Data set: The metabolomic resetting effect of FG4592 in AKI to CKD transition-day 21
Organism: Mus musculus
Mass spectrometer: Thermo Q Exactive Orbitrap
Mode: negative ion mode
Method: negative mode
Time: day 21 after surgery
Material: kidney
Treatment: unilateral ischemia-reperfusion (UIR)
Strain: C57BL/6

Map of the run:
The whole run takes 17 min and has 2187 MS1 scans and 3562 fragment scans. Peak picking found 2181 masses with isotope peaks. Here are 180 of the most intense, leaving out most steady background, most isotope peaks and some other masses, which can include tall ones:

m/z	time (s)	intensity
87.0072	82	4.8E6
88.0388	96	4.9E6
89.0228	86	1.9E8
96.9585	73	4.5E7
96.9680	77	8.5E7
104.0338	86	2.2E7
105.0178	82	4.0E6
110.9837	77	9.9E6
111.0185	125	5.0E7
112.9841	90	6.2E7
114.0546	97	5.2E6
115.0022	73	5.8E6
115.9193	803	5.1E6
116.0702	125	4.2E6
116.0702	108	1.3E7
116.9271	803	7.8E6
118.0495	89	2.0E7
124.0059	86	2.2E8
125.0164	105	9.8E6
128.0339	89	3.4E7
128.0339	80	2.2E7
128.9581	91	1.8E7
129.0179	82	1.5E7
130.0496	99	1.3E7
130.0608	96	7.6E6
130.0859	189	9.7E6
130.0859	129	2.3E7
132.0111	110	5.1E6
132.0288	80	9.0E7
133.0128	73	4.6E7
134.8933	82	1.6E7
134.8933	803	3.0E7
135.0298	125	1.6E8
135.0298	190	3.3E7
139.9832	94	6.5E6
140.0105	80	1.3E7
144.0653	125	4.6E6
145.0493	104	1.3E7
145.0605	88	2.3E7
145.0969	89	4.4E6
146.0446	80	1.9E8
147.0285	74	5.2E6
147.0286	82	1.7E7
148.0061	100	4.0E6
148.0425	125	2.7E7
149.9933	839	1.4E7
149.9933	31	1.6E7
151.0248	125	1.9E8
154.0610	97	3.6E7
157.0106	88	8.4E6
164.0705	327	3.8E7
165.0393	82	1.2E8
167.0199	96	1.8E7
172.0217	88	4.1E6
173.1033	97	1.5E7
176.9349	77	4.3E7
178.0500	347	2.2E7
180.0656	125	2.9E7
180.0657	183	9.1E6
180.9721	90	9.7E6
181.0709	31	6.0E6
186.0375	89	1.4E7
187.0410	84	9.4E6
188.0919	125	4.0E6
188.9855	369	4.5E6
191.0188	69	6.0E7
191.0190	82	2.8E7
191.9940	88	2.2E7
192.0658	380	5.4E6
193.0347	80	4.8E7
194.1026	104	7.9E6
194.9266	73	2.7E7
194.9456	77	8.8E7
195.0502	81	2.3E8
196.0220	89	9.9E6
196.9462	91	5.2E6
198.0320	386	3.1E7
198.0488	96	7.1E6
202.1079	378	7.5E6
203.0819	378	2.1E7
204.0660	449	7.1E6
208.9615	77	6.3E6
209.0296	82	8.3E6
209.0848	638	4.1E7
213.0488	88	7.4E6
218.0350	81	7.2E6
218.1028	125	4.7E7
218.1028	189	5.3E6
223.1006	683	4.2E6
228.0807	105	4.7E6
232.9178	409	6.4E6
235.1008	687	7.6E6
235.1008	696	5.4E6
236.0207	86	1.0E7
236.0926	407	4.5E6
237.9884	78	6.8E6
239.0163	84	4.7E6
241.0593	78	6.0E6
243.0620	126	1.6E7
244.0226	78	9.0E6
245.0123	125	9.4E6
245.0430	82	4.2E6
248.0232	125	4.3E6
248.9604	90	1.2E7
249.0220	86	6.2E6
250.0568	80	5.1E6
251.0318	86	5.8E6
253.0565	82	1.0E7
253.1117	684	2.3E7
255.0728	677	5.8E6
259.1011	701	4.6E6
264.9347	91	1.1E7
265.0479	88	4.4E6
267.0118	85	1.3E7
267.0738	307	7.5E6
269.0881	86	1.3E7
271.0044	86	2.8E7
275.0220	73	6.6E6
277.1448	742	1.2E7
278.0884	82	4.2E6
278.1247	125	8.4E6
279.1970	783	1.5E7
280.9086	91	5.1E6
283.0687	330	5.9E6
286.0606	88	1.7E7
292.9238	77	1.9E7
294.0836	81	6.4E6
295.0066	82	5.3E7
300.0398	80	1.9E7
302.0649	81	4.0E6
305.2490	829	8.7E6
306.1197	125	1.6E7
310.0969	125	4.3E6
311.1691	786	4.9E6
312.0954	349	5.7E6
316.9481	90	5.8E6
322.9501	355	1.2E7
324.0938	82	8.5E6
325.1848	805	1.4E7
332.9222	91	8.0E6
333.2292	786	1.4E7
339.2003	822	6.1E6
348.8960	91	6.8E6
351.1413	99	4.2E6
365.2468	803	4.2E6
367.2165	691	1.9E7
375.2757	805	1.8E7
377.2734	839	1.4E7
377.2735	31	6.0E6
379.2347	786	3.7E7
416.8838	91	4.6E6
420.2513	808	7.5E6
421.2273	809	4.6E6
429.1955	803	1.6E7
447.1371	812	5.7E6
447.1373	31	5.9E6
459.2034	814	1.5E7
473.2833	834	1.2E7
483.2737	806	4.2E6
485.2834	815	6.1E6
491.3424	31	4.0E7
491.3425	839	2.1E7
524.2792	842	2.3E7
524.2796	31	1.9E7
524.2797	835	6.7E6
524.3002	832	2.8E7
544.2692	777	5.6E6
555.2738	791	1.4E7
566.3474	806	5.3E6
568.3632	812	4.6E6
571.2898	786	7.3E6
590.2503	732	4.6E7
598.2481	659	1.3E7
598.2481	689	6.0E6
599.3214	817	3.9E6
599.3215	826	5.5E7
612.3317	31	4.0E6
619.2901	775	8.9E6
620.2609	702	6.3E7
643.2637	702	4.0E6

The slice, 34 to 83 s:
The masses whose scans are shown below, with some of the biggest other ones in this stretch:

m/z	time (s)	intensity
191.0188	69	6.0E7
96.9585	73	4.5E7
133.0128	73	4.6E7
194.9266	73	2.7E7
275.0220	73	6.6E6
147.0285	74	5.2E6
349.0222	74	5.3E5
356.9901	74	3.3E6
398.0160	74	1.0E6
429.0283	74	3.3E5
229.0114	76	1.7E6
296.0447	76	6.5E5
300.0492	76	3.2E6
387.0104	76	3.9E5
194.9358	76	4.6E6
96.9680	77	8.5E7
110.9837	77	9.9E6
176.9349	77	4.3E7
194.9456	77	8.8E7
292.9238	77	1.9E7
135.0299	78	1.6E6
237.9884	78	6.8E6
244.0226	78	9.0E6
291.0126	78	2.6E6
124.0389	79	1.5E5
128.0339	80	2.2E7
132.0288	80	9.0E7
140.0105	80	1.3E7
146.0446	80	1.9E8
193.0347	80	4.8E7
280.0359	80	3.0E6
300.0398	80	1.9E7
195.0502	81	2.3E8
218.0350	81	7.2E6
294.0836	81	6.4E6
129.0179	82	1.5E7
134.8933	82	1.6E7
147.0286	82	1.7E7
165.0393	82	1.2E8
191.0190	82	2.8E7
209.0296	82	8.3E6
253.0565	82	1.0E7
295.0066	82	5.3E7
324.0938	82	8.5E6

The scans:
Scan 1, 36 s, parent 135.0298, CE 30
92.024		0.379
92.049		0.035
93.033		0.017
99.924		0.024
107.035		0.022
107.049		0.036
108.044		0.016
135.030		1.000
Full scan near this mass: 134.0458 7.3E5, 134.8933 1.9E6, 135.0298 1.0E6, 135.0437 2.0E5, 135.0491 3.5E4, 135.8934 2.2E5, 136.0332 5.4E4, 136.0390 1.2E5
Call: Ion formula probably C4H7O5-. This ion alone may not settle the call. The spectrum may be mixed.

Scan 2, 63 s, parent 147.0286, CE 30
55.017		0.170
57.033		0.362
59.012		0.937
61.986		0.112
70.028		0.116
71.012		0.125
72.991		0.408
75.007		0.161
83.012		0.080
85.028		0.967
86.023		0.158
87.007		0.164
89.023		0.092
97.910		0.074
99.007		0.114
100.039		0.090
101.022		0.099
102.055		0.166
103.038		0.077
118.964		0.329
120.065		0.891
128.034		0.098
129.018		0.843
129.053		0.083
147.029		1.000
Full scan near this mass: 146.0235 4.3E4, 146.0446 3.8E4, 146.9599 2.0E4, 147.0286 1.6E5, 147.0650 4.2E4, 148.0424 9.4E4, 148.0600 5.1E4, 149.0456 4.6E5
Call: The ion is C5H7O5-.
Fragment ions:
  147.029 = C5H7O5- (precursor)
  129.018 = C5H5O4-
  103.038 = C4H7O3-
  101.022 = C4H5O3-
  99.007 = C4H3O3-
  89.023 = C3H5O3-
  87.007 = C3H3O3-
  85.028 = C4H5O2-
  83.012 = C4H3O2-
  75.007 = C2H3O3-
  72.991 = C2HO3-
  71.012 = C3H3O2-
  59.012 = C2H3O2-
  57.033 = C3H5O-
  55.017 = C3H3O-

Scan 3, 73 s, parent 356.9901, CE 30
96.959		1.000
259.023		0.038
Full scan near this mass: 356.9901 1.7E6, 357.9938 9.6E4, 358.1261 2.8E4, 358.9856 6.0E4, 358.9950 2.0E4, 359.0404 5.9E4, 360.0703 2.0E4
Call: Likely inorganic or metal-containing ion. A better scan would help confirm this.

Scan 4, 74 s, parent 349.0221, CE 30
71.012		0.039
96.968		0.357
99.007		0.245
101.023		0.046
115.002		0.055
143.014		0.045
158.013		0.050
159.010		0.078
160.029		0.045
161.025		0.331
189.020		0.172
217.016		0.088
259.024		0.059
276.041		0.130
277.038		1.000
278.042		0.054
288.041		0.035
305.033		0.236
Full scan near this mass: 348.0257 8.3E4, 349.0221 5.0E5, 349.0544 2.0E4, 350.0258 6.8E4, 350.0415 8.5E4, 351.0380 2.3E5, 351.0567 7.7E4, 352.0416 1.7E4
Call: Precursor loses CO2 to 305.033. Fragments with one fitting formula: 115.002 C4H3O4-. Formula: undetermined. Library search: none.

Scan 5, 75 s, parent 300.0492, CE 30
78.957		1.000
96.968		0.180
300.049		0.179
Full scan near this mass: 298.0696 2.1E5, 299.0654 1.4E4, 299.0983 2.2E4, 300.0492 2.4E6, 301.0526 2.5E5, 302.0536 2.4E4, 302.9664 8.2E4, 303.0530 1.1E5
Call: Tentatively N-Acetyl-D-Glucosamine 6-Phosphate, CC(=O)NC1C(O)OC(COP(=O)(O)O)C(O)C1O (C8H16NO9P, [M-H]-). Likely class: Organooxygen compounds.
Structure candidates for C8H16NO9P [M-H]-, most likely first:
  N-Acetyl-D-Glucosamine 6-Phosphate, CC(=O)NC1C(O)OC(COP(=O)(O)O)C(O)C1O: 0.61
  CC(=O)NC(C=O)C(O)C(O)C(O)COP(=O)(O)O: 0.07
  not listed: 0.32
Fragment ions:
  300.049 = C8H15NO9P- (precursor)
  96.968 = H2O4P-
  78.957 = O3P-

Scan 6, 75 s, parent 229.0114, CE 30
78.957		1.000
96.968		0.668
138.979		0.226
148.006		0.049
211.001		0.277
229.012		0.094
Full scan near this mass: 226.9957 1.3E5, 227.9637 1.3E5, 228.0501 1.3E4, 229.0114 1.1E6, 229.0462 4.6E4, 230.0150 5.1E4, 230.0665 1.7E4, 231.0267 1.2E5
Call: Tentatively Ribose-5-phosphate, O=CC(O)C(O)C(O)COP(=O)(O)O (C5H11O8P, [M-H]-).
Structure candidates for C5H11O8P [M-H]-, most likely first:
  Ribose-5-phosphate, O=CC(O)C(O)C(O)COP(=O)(O)O: 0.57
  Ribose 5-phosphate, O=P(O)(O)OCC1OC(O)C(O)C1O: 0.08
  not listed: 0.35
Fragment ions:
  229.012 = C5H10O8P- (precursor)
  211.001 = C5H8O7P-
  138.979 = C2H4O5P-
  96.968 = H2O4P-
  78.957 = O3P-

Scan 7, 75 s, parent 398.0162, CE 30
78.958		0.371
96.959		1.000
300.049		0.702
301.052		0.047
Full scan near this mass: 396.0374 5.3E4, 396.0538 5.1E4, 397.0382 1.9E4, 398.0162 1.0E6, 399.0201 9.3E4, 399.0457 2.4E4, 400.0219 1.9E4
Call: Likely inorganic or metal-containing ion.

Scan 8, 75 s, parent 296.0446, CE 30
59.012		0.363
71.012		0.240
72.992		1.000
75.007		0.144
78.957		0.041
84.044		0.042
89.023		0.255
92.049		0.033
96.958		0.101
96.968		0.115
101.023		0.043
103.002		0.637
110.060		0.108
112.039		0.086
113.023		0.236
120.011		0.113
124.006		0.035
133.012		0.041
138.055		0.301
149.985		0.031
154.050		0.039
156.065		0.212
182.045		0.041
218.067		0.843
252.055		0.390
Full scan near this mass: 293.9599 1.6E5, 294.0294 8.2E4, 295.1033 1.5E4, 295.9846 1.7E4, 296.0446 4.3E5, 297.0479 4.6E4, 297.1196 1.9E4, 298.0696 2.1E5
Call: Precursor loses CO2 to 252.055, C6H8O6 to 120.011. Formula candidates: C9H14NO8S-, score 0.52. The first would be C9H15NO8S as [M-H]-. If C9H14NO8S-: assigned product ions: 252.055 C8H14NO6S-, 218.067 C8H12NO6-, 182.045 C8H8NO4-, 156.065 C7H10NO3-, 138.055 C7H8NO2-, 133.012 C4H5O5-, 120.011 C3H6NO2S-, 113.023 C5H5O3-, 112.039 C5H6NO2-, 110.060 C6H8NO-, 103.002 C3H3O4-, 101.023 C4H5O3-, 96.958 HO4S-, 89.023 C3H5O3-, 84.044 C4H6NO-, 75.007 C2H3O3-, 72.992 C2HO3-, 71.012 C3H3O2-, 59.012 C2H3O2-. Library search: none.

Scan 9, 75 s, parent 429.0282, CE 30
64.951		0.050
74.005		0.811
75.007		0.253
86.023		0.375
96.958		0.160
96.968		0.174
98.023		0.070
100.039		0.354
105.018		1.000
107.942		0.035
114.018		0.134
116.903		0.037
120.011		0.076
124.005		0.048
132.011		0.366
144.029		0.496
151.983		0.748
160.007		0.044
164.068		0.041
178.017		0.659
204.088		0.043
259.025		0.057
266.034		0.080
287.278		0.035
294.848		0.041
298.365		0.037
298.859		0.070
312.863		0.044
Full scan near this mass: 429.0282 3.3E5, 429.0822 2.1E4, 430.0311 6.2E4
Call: Fragments with one fitting formula: 114.018 C4H4NO3-, 105.018 C3H5O4-, 86.023 C3H4NO2-. Formula: undetermined. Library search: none.

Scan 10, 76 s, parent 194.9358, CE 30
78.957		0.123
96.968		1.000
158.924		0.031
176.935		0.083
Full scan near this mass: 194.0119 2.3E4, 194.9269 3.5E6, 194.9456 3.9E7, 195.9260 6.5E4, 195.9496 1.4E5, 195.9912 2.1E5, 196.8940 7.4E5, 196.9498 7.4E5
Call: Likely inorganic or metal-containing ion. The spectrum may be mixed.

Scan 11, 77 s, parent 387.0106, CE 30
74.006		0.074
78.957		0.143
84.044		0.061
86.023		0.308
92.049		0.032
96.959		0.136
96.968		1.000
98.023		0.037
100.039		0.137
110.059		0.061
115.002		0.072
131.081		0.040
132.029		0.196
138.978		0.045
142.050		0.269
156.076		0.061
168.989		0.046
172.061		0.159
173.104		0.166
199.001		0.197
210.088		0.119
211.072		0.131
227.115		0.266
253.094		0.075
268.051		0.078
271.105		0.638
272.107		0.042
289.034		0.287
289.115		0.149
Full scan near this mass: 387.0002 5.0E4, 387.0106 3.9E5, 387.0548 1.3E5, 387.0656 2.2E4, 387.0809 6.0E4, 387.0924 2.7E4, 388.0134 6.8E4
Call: Ion formula probably C7H17O14P2-. This ion alone may not settle the call.

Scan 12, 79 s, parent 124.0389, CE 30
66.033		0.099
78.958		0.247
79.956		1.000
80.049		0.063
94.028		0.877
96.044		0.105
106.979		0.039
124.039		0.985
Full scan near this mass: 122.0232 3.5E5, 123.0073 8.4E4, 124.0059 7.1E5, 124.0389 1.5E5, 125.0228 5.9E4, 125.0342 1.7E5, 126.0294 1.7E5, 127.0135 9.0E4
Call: The ion is C6H6NO2-. The spectrum may be mixed.

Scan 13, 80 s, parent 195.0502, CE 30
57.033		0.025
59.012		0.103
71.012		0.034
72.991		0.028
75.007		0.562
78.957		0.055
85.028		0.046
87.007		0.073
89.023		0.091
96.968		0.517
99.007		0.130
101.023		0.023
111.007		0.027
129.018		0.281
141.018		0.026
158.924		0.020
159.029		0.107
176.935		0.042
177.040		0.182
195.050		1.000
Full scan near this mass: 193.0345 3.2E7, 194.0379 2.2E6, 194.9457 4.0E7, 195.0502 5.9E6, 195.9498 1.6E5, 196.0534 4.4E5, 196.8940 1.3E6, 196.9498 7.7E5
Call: [M-H]- of C6H12O7; probably Gluconic acid, O=C(O)C(O)C(O)C(O)C(O)CO or a near isomer. The spectrum may be mixed.
Fragment ions:
  195.050 = C6H11O7- (precursor)
  177.040 = C6H9O6-
  159.029 = C6H7O5-
  141.018 = C6H5O4-
  129.018 = C5H5O4-
  111.007 = C5H3O3-
  101.023 = C4H5O3-
  99.007 = C4H3O3-
  89.023 = C3H5O3-
  87.007 = C3H3O3-
  85.028 = C4H5O2-
  75.007 = C2H3O3-
  72.991 = C2HO3-
  71.012 = C3H3O2-
  59.012 = C2H3O2-
  57.033 = C3H5O-

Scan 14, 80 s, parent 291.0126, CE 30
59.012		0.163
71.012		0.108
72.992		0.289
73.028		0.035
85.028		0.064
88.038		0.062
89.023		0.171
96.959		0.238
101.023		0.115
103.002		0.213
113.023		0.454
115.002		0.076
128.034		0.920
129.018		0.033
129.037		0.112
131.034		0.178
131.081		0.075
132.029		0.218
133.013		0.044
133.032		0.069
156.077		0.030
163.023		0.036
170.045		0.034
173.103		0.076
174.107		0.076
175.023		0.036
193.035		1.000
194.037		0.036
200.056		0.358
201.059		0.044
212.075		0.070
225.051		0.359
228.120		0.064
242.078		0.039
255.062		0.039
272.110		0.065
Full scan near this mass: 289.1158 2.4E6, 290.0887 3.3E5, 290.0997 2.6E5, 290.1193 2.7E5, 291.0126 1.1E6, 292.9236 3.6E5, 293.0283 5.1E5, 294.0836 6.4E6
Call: Precursor loses H3PO4 to 193.035. Fragments with one fitting formula: 115.002 C4H3O4-, 103.002 C3H3O4-, 89.023 C3H5O3-, 88.038 C3H6NO2-, 72.992 C2HO3-, 71.012 C3H3O2-, 59.012 C2H3O2-. Possible markers: 89.023 (lactate). Formula: undetermined. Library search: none.

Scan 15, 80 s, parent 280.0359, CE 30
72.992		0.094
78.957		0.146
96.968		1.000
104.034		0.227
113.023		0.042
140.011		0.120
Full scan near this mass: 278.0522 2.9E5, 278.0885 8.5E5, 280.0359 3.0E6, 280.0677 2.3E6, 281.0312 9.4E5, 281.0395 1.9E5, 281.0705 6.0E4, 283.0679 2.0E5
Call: Fragments with one fitting formula: 104.034 C3H6NO3-, 72.992 C2HO3-. Formula: undetermined. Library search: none.

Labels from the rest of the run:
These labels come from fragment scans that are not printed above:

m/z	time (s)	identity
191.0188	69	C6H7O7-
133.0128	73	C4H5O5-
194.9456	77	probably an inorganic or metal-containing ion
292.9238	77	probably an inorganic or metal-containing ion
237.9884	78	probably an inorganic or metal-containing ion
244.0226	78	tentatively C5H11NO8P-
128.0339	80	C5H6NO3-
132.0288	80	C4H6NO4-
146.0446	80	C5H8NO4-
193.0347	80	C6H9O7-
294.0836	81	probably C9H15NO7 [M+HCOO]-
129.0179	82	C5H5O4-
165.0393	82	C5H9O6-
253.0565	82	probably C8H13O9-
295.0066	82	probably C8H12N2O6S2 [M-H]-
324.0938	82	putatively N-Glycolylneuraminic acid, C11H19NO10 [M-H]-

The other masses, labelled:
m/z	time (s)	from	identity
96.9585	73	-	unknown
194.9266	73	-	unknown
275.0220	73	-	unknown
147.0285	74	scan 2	C5H7O5-
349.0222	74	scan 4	unknown
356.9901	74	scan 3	probably an inorganic or metal-containing ion
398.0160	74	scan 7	probably an inorganic or metal-containing ion
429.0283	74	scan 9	unknown
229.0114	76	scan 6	tentatively Ribose-5-phosphate, C5H11O8P [M-H]-
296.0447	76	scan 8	unknown
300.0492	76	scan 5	tentatively N-Acetyl-D-Glucosamine 6-Phosphate, C8H16NO9P [M-H]-
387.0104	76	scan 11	tentatively C7H17O14P2-
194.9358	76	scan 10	probably an inorganic or metal-containing ion
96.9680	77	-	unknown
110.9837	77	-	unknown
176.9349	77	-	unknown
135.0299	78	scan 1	tentatively C4H7O5- (the spectrum may be mixed)
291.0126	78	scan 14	unknown
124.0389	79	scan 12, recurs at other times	probably C6H6NO2- (the spectrum may be mixed) (perhaps background, or a peak's tail)
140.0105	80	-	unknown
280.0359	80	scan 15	unknown
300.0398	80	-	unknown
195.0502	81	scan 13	likely Gluconic acid or an isomer, C6H12O7 [M-H]- (the spectrum may be mixed)
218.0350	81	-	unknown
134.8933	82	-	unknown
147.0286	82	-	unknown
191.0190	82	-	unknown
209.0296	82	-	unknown